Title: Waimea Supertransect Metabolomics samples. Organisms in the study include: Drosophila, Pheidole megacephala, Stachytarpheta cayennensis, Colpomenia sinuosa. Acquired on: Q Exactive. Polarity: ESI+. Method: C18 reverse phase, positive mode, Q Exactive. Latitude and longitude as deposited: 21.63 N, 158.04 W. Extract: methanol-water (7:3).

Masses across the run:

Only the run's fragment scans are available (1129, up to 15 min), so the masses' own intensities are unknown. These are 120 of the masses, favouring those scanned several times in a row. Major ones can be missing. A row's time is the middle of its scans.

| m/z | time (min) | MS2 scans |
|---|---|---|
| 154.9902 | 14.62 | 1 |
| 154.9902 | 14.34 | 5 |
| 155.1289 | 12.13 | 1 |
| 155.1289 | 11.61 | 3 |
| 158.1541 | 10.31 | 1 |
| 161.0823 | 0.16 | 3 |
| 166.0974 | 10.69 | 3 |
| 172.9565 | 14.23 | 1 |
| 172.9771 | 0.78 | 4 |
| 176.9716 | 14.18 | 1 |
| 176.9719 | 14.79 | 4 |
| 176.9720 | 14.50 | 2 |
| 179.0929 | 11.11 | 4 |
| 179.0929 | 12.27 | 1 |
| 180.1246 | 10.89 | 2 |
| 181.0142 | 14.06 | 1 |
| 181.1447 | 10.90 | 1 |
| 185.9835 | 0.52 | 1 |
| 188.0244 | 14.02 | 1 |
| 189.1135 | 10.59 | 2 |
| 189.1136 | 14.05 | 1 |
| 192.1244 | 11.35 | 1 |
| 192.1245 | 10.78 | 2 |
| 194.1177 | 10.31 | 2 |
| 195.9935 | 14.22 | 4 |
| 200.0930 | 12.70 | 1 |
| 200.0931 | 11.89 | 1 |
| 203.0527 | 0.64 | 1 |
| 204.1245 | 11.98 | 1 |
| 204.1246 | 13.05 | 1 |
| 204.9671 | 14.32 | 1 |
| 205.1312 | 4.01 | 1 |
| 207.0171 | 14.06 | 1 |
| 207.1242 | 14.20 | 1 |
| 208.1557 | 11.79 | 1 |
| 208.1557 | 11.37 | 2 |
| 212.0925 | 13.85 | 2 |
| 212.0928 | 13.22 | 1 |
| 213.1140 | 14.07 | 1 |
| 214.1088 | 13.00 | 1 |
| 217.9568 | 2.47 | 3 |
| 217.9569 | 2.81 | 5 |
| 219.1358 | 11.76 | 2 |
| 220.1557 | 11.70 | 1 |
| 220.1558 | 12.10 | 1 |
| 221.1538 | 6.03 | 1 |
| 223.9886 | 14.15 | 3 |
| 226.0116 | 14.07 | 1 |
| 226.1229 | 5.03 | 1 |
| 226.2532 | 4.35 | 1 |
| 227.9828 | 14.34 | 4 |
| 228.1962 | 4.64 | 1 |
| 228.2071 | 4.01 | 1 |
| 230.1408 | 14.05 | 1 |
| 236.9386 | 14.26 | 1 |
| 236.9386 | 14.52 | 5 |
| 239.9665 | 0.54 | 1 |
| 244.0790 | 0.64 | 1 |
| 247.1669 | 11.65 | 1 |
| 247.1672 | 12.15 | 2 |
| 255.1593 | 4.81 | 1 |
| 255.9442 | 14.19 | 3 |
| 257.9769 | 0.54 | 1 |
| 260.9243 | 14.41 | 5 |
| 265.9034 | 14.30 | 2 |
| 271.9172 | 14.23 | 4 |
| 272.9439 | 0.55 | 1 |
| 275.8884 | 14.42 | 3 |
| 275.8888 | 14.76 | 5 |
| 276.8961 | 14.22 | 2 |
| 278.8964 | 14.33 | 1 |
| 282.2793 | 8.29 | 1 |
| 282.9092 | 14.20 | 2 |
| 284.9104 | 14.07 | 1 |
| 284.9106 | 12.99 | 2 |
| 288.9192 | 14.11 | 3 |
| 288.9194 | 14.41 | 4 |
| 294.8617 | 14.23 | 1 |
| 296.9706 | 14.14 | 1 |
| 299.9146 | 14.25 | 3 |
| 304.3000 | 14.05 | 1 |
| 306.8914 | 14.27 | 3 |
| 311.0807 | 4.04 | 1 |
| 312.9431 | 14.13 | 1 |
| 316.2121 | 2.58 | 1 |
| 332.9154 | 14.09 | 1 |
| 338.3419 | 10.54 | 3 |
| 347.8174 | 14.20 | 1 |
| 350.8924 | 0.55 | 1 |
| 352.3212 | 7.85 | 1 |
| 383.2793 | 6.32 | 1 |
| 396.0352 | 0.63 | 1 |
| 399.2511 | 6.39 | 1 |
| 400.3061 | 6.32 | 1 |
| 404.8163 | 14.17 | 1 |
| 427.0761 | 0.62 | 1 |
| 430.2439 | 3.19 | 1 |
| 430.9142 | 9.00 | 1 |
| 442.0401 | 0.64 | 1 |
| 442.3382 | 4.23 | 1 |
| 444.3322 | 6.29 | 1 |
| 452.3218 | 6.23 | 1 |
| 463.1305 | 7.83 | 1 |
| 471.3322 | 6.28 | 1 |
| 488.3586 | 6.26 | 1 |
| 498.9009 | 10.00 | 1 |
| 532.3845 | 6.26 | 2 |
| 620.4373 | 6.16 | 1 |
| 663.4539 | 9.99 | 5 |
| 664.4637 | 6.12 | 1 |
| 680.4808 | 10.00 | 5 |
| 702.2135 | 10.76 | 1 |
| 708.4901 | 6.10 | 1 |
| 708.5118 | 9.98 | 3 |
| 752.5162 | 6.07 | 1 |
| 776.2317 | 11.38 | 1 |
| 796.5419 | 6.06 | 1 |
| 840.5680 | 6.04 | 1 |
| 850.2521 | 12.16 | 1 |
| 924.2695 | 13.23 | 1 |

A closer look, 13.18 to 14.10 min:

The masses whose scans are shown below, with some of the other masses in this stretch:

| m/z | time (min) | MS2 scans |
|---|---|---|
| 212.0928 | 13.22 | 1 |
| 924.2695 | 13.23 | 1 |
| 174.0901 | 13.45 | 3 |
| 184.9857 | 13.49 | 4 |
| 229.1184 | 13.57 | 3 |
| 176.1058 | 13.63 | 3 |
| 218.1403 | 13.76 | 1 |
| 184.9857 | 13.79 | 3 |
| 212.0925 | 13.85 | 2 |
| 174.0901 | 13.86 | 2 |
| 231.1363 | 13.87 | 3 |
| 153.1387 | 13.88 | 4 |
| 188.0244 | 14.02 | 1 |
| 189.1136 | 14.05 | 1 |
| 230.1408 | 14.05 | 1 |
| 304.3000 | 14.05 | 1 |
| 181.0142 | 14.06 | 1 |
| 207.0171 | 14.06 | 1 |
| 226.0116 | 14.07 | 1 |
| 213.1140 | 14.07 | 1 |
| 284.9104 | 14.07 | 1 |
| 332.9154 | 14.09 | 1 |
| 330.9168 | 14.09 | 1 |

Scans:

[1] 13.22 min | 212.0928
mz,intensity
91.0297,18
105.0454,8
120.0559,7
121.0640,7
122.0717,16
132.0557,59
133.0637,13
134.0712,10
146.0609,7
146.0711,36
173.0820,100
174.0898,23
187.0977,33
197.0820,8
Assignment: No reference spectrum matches. Candidate ion formulas, none certain: C11H10N5+ 0.47. Low-mass fragments fit 132.0557 C7H6N3+, 122.0717 C6H8N3+, 120.0559 C6H6N3+, 105.0454 C6H5N2+, 91.0297 C5H3N2+.

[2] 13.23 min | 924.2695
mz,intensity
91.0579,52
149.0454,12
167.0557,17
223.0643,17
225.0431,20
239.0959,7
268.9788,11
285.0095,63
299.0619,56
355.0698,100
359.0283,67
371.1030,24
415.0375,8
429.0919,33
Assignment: Reads as siloxane background ion. Confidence 0.95.

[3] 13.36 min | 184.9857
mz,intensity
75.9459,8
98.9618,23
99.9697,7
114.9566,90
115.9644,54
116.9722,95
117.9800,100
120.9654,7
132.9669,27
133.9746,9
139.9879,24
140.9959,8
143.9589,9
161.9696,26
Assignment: Reads as inorganic or metal-containing ion. Confidence 0.80.

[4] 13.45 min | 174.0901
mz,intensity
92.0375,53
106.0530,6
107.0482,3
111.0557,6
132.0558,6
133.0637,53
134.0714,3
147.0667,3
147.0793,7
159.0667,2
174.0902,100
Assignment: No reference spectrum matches. Formula: undetermined. Losses from the precursor: HCN to 147.0793. Low-mass fragments fit 134.0714 C7H8N3+, 132.0558 C7H6N3+.

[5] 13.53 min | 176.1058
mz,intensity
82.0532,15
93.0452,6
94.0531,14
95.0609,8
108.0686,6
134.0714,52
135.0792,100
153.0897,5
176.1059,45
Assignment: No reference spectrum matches. Formula: undetermined. Low-mass fragments fit 134.0714 C7H8N3+.

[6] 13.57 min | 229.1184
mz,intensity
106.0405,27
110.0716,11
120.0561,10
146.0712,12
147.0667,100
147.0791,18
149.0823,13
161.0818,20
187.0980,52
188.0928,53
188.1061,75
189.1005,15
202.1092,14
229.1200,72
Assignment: Best ion formula, uncertain: C11H13N6+. Confidence 0.57.
Peak assignments:
106.0405: C5H4N3+
110.0716: C5H8N3+
120.0561: C6H6N3+
146.0712: C8H8N3+ (C3H5N3 lost)
147.0667: C7H7N4+ (C4H6N2 lost)
147.0791: C8H9N3+•
149.0823: C7H9N4+ (C4H4N2 lost)
161.0818: C8H9N4+ (C3H4N2 lost)
187.0980: C10H11N4+ (CH2N2 lost)
188.0928: C9H10N5+ (C2H3N lost)
188.1061: C10H12N4+•
202.1092: C10H12N5+ (HCN lost)
229.1200: C11H13N6+ precursor

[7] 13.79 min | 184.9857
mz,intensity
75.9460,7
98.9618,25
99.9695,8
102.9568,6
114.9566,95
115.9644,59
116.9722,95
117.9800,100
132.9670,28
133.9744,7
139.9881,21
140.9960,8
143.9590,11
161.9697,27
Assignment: Reads as inorganic or metal-containing ion. Confidence 0.80.

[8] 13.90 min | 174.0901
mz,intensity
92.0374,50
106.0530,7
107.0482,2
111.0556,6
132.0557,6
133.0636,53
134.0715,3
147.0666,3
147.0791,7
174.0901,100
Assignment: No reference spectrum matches. Formula: undetermined. Losses from the precursor: HCN to 147.0791. Low-mass fragments fit 134.0715 C7H8N3+, 132.0557 C7H6N3+.

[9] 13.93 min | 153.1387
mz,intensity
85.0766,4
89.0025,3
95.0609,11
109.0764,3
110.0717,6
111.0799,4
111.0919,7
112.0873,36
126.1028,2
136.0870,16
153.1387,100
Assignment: Best ion formula, uncertain: C9H17N2+. The call may need more than this one scan.

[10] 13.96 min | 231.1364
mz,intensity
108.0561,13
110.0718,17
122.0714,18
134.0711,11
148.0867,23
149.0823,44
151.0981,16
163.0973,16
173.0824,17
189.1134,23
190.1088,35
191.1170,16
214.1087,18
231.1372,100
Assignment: Best ion formula, uncertain: C11H15N6+. Another ion of the same compound would help confirm this. Confidence 0.85.
Peak assignments:
108.0561: C5H6N3+
110.0718: C5H8N3+
122.0714: C6H8N3+
134.0711: C7H8N3+ (C4H7N3 lost)
148.0867: C8H10N3+ (C3H5N3 lost)
149.0823: C7H9N4+ (C4H6N2 lost)
151.0981: C7H11N4+ (C4H4N2 lost)
173.0824: C9H9N4+ (C2H6N2 lost)
189.1134: C10H13N4+ (CH2N2 lost)
190.1088: C9H12N5+ (C2H3N lost)
191.1170: C9H13N5+•
214.1087: C11H12N5+ (NH3 lost)
231.1372: C11H15N6+ precursor

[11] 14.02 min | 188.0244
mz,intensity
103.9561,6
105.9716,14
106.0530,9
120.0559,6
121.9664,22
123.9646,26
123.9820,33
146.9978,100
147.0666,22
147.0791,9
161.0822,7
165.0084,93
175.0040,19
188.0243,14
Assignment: Likely iron adduct ion: FeC5H12N2O2+. Confidence 0.81.

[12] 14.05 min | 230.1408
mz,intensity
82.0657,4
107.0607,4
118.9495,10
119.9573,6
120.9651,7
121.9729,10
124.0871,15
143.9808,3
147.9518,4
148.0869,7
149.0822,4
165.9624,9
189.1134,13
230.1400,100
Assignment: Best ion formula, uncertain: C12H16N5+.

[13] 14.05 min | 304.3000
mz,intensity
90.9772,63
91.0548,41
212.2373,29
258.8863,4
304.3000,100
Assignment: Ion formula C21H38N+; adduct and structure open. Confidence 1.00. Likely class: Benzene and substituted derivatives.
Peak assignments:
91.0548: C7H7+
212.2373: C14H30N+ (C7H8 lost)
304.3000: C21H38N+ precursor

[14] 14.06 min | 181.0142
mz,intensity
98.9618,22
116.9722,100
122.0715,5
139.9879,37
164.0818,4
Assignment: Reads as inorganic or metal-containing ion. Confidence 0.80.

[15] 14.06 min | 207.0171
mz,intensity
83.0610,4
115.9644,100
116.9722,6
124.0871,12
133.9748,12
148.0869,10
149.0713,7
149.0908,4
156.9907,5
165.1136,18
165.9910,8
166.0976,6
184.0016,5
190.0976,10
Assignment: Reads as inorganic or metal-containing ion. This scan alone may not settle the call. Confidence 0.76.

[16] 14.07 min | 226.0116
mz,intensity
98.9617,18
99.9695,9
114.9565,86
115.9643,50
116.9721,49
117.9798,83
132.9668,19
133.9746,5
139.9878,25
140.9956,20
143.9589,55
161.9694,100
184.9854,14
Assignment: Reads as inorganic or metal-containing ion. Confidence 0.80.

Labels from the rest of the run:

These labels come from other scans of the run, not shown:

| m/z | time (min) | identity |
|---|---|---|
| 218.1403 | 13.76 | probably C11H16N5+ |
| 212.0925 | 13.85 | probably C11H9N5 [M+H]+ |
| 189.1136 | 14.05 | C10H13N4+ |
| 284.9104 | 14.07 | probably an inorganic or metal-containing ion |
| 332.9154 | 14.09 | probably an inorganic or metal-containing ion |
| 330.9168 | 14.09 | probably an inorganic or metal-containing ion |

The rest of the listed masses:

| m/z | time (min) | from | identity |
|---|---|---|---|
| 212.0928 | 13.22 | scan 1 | unassigned |
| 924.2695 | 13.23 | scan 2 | probably a siloxane background ion |
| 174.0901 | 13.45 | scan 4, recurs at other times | unassigned (perhaps background, or a peak's tail) |
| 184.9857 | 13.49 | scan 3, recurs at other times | probably an inorganic or metal-containing ion (perhaps background, or a peak's tail) |
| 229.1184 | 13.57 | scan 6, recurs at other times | tentatively C11H13N6+ (perhaps background, or a peak's tail) |
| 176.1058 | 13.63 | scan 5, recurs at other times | unassigned (perhaps background, or a peak's tail) |
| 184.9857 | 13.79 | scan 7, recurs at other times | probably an inorganic or metal-containing ion (perhaps background, or a peak's tail) |
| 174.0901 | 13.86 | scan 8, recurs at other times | unassigned (perhaps background, or a peak's tail) |
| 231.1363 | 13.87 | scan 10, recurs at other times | tentatively C11H15N6+ (perhaps background, or a peak's tail) |
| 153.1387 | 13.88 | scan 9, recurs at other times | tentatively C9H17N2+ (perhaps background, or a peak's tail) |
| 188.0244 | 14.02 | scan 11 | probably an iron adduct ion |
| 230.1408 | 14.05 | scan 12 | tentatively C12H16N5+ |
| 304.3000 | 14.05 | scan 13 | C21H38N+ |
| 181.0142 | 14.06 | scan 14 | probably an inorganic or metal-containing ion |
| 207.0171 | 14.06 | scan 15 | probably an inorganic or metal-containing ion |
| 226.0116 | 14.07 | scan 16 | probably an inorganic or metal-containing ion |
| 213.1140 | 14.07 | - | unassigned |